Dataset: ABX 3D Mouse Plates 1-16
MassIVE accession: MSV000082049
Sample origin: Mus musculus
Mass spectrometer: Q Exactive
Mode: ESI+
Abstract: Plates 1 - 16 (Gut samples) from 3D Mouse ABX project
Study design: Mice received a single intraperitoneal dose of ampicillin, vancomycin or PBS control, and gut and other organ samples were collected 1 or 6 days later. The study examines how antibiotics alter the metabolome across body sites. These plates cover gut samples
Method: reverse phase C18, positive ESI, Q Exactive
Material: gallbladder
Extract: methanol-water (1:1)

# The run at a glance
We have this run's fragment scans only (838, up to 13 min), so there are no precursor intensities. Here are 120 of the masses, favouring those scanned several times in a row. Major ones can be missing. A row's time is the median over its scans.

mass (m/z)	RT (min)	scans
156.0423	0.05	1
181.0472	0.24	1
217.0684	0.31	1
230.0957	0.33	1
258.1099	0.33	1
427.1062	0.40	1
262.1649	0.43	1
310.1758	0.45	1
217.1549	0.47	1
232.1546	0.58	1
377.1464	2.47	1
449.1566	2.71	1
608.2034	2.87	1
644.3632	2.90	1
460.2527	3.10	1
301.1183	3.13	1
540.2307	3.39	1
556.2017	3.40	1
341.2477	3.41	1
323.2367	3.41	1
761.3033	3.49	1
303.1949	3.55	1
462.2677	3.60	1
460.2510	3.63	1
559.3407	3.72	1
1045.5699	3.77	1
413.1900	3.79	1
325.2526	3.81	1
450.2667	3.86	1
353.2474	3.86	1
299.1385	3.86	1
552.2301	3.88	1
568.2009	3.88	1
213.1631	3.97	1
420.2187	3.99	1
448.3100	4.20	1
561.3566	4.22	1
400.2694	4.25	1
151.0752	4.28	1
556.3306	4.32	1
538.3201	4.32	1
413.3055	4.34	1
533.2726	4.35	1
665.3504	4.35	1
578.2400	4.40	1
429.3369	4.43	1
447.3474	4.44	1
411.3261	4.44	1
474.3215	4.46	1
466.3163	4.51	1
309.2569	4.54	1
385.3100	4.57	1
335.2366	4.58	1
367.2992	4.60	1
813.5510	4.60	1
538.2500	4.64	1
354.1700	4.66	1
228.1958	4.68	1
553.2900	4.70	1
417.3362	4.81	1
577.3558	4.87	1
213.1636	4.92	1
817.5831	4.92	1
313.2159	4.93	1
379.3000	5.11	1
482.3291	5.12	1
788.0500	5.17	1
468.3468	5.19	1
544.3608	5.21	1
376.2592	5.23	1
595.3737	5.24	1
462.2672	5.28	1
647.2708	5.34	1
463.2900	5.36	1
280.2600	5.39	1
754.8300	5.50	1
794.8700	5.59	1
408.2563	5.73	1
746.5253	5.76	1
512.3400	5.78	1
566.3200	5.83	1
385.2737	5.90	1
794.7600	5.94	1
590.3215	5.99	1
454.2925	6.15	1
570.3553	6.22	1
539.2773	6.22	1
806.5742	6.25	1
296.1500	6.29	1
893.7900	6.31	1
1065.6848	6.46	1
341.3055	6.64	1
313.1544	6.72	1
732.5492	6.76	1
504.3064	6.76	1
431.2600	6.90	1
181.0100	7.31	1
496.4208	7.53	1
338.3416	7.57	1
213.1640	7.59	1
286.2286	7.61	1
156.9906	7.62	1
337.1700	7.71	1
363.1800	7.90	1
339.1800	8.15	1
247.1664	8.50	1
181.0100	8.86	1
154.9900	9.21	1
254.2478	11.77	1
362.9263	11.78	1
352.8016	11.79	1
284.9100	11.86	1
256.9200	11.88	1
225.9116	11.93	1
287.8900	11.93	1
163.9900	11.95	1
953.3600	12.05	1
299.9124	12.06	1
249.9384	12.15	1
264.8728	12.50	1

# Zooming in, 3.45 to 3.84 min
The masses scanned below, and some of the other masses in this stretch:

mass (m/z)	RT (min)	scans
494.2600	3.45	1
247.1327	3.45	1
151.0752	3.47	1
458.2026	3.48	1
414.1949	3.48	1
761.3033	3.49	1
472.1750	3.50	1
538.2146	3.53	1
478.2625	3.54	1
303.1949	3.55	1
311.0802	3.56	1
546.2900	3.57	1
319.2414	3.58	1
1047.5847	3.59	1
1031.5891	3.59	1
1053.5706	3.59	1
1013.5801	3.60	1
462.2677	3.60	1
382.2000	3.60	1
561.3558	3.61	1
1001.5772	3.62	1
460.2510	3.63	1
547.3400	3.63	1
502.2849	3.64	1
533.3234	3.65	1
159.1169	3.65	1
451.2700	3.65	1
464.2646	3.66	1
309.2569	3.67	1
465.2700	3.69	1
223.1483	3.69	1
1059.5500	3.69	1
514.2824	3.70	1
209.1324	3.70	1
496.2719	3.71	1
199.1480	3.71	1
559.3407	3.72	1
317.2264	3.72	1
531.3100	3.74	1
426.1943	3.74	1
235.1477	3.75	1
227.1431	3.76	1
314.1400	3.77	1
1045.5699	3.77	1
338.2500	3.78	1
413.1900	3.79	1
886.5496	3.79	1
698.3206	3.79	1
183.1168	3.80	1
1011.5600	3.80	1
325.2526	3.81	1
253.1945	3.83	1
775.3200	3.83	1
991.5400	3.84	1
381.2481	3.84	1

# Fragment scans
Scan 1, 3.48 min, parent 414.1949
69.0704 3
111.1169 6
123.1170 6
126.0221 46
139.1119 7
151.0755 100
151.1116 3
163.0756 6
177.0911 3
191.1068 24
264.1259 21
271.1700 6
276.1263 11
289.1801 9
Fragment formulas: 289.1801 C18H25O3+, 276.1263 C12H22NO4S+, 264.1259 C11H22NO4S+, 191.1068 C12H15O2+, 151.0755 C9H11O2+, 126.0221 C2H8NO3S+. Likely formula C20H31NO6S ([M+H]+, ion C20H32NO6S+). Likely class: Benzopyrans.
Structure candidates for C20H31NO6S [M+H]+, most likely first: 0.21 Cc1c(O)cc2c(c1C)OC(C)(CCCC(C)C(=O)NCCS(=O)(=O)O)CC2 (in silico) | 0.79 not listed

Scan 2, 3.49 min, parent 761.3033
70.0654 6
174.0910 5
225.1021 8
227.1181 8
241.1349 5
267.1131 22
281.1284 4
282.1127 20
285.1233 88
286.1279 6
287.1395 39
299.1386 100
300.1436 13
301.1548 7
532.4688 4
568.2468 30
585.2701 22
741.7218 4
Peaks explained: 299.1386 C17H19N2O3+, 287.1395 C16H19N2O3+, 285.1233 C16H17N2O3+. Likely formula C39H44N4O12 ([M+H]+, ion C39H45N4O12+). Likely class: Tetrapyrroles and derivatives.
Structure candidates for C39H44N4O12 [M+H]+, most likely first: 0.23 mono(glucosyluronic acid)bilirubin, C=CC1=C(C)C(=Cc2[nH]c(Cc3[nH]c(C=C4NC(=O)C(C)=C4C=C)c(C)c3CCC(=O)OC3OC(C(=O)O)C(O)C(O)C3O)c(CCC(=O)O)c2C)NC1=O | 0.23 Bilirubin glucuronide, C=CC1=C(C)C(=Cc2[nH]c(Cc3[nH]c(C=C4NC(=O)C(C)=C4C=C)c(C)c3CCC(=O)O)c(CCC(=O)OC3OC(C(=O)O)C(O)C(O)C3O)c2C)NC1=O | 0.03 C=CC1=C(C)C(=Cc2[nH]c(Cc3[nH]c(C=C4NC(=O)C(C)=C4C=C)c(C)c3CCC(=O)OC3C(O)C(O)OC(C(=O)O)C3O)c(CCC(=O)O)c2C)NC1=O | 0.03 C=CC1=C(C)C(=O)NC1=Cc1[nH]c(Cc2[nH]c(C=C3N=C(OC(=O)C4OC(O)C(O)C(O)C4O)C(C=C)=C3C)c(C)c2CCC(=O)O)c(CCC(=O)O)c1C | 0.48 not listed

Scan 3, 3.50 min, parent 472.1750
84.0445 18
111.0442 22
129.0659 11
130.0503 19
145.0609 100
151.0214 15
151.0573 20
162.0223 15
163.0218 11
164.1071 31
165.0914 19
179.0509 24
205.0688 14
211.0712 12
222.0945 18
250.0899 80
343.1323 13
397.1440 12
Formula candidates: C20H30N3O8S+, score 0.39. Neutral losses: C2H5NO2 to 397.1440, C5H7NO3 to 343.1323. By mass alone: 165.0914 C10H13O2+, 164.1071 C10H14NO+, 145.0609 C5H9N2O3+, 130.0503 C5H8NO3+, 111.0442 C6H7O2+.

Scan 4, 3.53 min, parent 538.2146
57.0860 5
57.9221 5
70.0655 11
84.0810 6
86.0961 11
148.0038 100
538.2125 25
By mass alone: 86.0961 C5H12N+, 84.0810 C5H10N+, 70.0655 C4H8N+.

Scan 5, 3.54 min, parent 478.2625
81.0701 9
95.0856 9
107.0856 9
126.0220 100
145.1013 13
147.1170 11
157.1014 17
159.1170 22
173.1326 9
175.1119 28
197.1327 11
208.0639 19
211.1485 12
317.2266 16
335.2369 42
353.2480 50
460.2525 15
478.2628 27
Ion formula C26H40NO5S+; adduct and structure open. Likely class: Steroids and steroid derivatives.

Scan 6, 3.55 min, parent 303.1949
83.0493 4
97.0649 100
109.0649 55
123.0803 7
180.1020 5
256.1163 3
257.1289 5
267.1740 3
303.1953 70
Ion formula C19H27O3+; adduct and structure open. Likely class: Steroids and steroid derivatives.

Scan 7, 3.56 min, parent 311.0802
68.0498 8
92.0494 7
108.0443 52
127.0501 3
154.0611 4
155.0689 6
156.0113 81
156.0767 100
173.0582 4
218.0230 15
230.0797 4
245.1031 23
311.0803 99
[M+H]+ of Sulfadimethoxine (C12H14N4O4S); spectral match. COc1cc(NS(=O)(=O)c2ccc(N)cc2)nc(OC)n1 Alternative with the same formula: Sulfadoxine (COc1ncnc(NS(=O)(=O)c2ccc(N)cc2)c1OC).

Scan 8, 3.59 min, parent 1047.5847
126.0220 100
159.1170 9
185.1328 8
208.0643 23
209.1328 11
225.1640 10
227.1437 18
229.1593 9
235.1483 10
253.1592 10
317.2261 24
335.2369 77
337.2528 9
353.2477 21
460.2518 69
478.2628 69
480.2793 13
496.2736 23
By mass alone: 159.1170 C12H15+.

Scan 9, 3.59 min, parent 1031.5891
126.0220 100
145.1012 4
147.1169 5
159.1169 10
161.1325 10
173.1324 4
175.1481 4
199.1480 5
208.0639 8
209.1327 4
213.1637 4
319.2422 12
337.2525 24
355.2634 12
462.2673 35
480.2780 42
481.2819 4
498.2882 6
Peaks explained: 480.2780 C26H42NO5S+, 462.2673 C26H40NO4S+, 355.2634 C24H35O2+, 126.0220 C2H8NO3S+. Ion formula C52H91N2O14S2+; adduct and structure open. Likely class: Steroids and steroid derivatives.

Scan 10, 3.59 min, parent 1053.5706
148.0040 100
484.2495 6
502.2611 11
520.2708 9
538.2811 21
Ion formula C52H90N2NaO14S2+; adduct and structure open. Likely class: Steroids and steroid derivatives.
Structure candidates for C26H45NO7S [2M+Na]+, most likely first: 0.13 taurohyocholic acid, CC(CCC(=O)NCCS(=O)(=O)O)C1CCC2C3C(O)C(O)C4CC(O)CCC4(C)C3CCC12C | 0.07 Taurocholic acid, CC(CCC(=O)NCCS(=O)(=O)O)C1CCC2C3C(O)CC4CC(O)CCC4(C)C3CC(O)C12C | 0.80 not listed

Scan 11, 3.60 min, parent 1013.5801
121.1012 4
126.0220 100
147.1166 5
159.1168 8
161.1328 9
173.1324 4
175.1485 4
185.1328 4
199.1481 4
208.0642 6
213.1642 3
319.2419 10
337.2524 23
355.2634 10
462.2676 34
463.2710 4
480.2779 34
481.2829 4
Ion formula C52H89N2O13S2+; adduct and structure open. This ion alone may not settle the call.

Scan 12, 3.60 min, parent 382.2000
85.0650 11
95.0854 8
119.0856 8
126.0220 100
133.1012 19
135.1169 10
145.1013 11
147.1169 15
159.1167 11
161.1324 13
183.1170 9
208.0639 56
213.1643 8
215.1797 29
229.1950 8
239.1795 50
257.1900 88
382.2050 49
By mass alone: 161.1324 C12H17+, 159.1167 C12H15+, 147.1169 C11H15+, 145.1013 C11H13+, 133.1012 C10H13+.

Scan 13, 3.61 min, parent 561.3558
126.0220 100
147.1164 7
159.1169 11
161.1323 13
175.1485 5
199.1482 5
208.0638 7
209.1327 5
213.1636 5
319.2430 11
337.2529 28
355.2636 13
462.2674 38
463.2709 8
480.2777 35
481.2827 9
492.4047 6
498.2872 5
Best ion formula, uncertain: C28H53N2O7S+. Likely class: Steroids and steroid derivatives.
Structure candidates for C28H49NO7S [M+NH4]+, most likely first: 0.10 CCC1C(O)C2C3CCC(C(C)CCC(=O)NCCS(=O)(=O)O)C3(C)CC(O)C2C2(C)CCC(O)CC12 | 0.06 COC1(OC)CCC2(C)C(CC(O)C3C2CCC2(C)C(C(C)CCC(=O)NCCS(=O)(=O)O)CCC32)C1 (in silico) | 0.84 not listed

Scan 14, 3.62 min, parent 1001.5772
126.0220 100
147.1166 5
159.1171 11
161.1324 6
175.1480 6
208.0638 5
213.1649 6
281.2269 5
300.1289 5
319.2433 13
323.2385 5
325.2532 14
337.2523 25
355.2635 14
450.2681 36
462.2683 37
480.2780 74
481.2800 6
By mass alone: 161.1324 C12H17+, 159.1171 C12H15+, 147.1166 C11H15+.

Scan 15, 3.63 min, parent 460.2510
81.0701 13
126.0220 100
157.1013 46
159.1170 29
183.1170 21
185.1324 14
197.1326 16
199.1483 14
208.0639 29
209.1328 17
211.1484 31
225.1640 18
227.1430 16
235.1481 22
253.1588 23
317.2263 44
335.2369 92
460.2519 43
Fragments: 335.2369 C24H31O+, 157.1013 C12H13+, 126.0220 C2H8NO3S+. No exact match. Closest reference: Taurodeoxycholic acid, CC(CCC(=O)NCCS(=O)(=O)O)C1CCC2C3CCC4CC(O)CCC4(C)C3CC(O)C12C ([M+H-2H2O]+ 464.2829), shifted by -4.0313 (-H4). (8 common, 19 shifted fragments) That gives C26H38NO4S+. Treat the relationship as a lead only.

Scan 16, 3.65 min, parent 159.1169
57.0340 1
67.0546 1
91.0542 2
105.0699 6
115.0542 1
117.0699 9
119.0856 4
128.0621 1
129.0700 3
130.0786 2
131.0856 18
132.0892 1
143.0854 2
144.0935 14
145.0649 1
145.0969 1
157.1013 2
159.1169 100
Ion formula C12H15+; adduct and structure open.

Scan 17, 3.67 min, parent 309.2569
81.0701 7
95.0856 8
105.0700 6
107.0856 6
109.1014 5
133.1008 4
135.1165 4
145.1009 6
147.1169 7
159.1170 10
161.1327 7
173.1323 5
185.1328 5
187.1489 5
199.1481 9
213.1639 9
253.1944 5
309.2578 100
Ion formula C23H33+; adduct and structure open. Possibly formed in the source.

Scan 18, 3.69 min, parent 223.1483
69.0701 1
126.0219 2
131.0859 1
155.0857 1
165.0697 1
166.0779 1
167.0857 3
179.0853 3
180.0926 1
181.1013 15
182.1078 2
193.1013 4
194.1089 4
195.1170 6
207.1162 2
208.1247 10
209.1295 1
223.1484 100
Assigned ions: 195.1170 C15H15+, 181.1013 C14H13+. Ion formula C17H19+; adduct and structure open.

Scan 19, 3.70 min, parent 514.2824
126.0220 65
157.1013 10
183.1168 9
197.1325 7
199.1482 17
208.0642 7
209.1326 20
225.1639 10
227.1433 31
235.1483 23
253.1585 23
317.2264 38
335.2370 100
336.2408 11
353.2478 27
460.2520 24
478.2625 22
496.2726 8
Fragment formulas: 335.2370 C24H31O+, 317.2264 C24H29+, 126.0220 C2H8NO3S+. Tentatively 7-oxo-taurodeoxycholate, CC(CCC(=O)NCCS(=O)(=O)O)C1CCC2C3C(=O)CC4CC(O)CCC4(C)C3CC(O)C12C (C26H43NO7S, [M+H]+). Likely class: Steroids and steroid derivatives.
Structure candidates for C26H43NO7S [M+H]+, most likely first: 0.54 7-oxo-taurodeoxycholate, CC(CCC(=O)NCCS(=O)(=O)O)C1CCC2C3C(=O)CC4CC(O)CCC4(C)C3CC(O)C12C | 0.46 not listed

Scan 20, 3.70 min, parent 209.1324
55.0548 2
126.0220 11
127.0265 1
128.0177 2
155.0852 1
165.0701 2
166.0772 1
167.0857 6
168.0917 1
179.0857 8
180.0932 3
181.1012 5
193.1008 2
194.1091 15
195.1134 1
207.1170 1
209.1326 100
Ion formula C16H17+; adduct and structure open.

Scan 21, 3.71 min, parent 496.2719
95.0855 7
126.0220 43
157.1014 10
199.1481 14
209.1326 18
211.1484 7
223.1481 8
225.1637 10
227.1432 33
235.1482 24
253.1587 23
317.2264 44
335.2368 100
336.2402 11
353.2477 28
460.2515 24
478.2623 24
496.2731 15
Elutes with scan 19, and the two masses fit one molecule, C26H43NO7S, as [M+H]+ there and [M+H-H2O]+ here. That would make the ion C26H42NO6S+.

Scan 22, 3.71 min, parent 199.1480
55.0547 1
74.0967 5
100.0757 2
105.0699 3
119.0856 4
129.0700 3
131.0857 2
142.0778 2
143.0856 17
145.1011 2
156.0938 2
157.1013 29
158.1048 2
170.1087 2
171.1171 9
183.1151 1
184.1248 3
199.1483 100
Ion formula C15H19+; adduct and structure open.

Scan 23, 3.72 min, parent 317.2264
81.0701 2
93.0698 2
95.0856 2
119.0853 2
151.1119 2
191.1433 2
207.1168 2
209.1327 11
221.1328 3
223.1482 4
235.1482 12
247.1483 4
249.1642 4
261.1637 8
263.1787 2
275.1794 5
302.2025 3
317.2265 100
Best ion formula, uncertain: C24H29+.

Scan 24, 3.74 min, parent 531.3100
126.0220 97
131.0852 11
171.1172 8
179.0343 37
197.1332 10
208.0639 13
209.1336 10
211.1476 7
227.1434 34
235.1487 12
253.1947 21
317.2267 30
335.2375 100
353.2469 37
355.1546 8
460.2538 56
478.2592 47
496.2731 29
Elutes with scan 19, and the two masses fit one molecule, C26H43NO7S, as [M+H]+ there and [M+NH4]+ here. That would make the ion C26H47N2O7S+.
Structure candidates for C26H43NO7S [M+NH4]+, most likely first: 0.44 7-oxo-taurodeoxycholate, CC(CCC(=O)NCCS(=O)(=O)O)C1CCC2C3C(=O)CC4CC(O)CCC4(C)C3CC(O)C12C | 0.56 not listed

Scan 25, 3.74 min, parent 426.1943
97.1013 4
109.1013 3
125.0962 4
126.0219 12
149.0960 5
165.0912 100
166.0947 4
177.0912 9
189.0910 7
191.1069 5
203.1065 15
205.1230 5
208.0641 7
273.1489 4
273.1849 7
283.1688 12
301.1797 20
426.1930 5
Fragment formulas: 301.1797 C19H25O3+, 203.1065 C13H15O2+, 165.0912 C10H13O2+. Likely formula C21H31NO6S ([M+H]+, ion C21H32NO6S+).

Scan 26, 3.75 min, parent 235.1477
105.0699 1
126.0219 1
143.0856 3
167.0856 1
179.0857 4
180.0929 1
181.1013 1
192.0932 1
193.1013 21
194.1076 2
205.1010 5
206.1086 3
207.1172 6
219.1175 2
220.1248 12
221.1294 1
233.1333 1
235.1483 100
Ion formula C18H19+; adduct and structure open.

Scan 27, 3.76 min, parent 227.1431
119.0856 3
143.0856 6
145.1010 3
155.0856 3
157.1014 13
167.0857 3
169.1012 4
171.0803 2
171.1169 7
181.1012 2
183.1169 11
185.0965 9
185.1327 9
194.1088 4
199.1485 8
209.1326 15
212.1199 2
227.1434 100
Ion formula C16H19O+; adduct and structure open.

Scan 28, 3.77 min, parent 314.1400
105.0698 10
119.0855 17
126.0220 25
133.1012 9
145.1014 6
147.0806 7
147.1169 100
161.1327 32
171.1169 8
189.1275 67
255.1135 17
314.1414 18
Best ion formula, uncertain: C15H24NO4S+.

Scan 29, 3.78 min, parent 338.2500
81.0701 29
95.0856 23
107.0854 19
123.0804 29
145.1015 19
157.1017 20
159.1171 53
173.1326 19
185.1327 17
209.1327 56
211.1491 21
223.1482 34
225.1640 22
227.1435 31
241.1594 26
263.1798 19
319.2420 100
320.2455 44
By mass alone: 159.1171 C12H15+, 157.1017 C12H13+, 123.0804 C8H11O+, 95.0856 C7H11+, 81.0701 C6H9+.

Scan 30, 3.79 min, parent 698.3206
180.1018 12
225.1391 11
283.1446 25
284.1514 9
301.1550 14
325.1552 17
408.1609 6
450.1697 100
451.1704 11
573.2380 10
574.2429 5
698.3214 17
Likely formula C35H47N5O8S ([M+H]+, ion C35H48N5O8S+).
Structure candidates for C35H47N5O8S [M+H]+, most likely first: 0.15 C=CC1=C(C)C(Cc2[nH]c(Cc3[nH]c(CC4NC(=O)C(CC)=C4C)c(C)c3CCC(=O)O)c(CCC(=O)NCCS(=O)(=O)O)c2C)NC1=O (in silico) | 0.85 not listed

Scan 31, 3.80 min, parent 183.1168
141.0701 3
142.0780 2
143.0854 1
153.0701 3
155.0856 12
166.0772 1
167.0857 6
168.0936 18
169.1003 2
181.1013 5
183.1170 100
Fragment formulas: 167.0857 C13H11+, 155.0856 C12H11+, 153.0701 C12H9+. Ion formula C14H15+; adduct and structure open.

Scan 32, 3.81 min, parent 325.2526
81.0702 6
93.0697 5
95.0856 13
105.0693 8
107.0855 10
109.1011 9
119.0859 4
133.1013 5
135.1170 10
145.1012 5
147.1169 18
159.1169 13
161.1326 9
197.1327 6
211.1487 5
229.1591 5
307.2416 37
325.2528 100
Ion formula C23H33O+; adduct and structure open.

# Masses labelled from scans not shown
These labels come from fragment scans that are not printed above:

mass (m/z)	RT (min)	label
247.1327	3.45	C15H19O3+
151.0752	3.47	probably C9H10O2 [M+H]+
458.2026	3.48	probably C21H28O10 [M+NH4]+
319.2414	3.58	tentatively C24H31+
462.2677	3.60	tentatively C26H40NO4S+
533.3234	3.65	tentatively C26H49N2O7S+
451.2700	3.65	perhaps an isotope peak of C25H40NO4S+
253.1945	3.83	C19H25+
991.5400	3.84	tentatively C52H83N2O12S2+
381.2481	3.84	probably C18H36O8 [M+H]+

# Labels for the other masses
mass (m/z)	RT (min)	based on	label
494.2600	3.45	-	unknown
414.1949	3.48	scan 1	probably C20H31NO6S [M+H]+
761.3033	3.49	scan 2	probably C39H44N4O12 [M+H]+
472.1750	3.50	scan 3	unknown
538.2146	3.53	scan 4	unknown
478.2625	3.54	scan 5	C26H40NO5S+
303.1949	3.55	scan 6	C19H27O3+
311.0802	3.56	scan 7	putatively Sulfadimethoxine or an isomer, C12H14N4O4S [M+H]+, often an added standard
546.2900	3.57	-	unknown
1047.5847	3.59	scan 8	unknown
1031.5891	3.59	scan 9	C52H91N2O14S2+
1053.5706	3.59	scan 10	C52H90N2NaO14S2+
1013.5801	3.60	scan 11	probably C52H89N2O13S2+
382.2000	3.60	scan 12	unknown
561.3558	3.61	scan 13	tentatively C28H53N2O7S+
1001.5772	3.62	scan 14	unknown
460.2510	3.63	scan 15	C26H38NO4S+
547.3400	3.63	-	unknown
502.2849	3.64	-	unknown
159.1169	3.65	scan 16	C12H15+
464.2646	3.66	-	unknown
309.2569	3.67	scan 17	probably C23H33+
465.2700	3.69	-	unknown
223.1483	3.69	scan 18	C17H19+
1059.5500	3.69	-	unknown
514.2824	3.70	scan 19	tentatively 7-oxo-taurodeoxycholate, C26H43NO7S [M+H]+
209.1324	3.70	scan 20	C16H17+
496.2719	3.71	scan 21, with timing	probably [M+H-H2O]+ of the molecule that gives 514.2824 (tentatively 7-oxo-taurodeoxycholate)
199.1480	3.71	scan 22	C15H19+
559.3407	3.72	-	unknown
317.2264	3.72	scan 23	tentatively C24H29+
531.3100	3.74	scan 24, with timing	probably [M+NH4]+ of the molecule that gives 514.2824 (tentatively 7-oxo-taurodeoxycholate)
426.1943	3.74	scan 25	probably C21H31NO6S [M+H]+
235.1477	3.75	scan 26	C18H19+
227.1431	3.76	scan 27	C16H19O+
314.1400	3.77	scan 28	tentatively C15H24NO4S+
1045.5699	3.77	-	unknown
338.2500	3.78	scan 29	unknown
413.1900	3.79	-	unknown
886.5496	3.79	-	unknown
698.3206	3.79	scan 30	probably C35H47N5O8S [M+H]+
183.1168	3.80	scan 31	C14H15+
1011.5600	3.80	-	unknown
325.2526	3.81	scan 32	C23H33O+
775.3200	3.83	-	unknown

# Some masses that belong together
- At 3.70 min, 3 masses probably come from one molecule, tentatively 7-oxo-taurodeoxycholate (C26H43NO7S): 514.2824 [M+H]+, 531.3100 [M+NH4]+ and 496.2719 [M+H-H2O]+.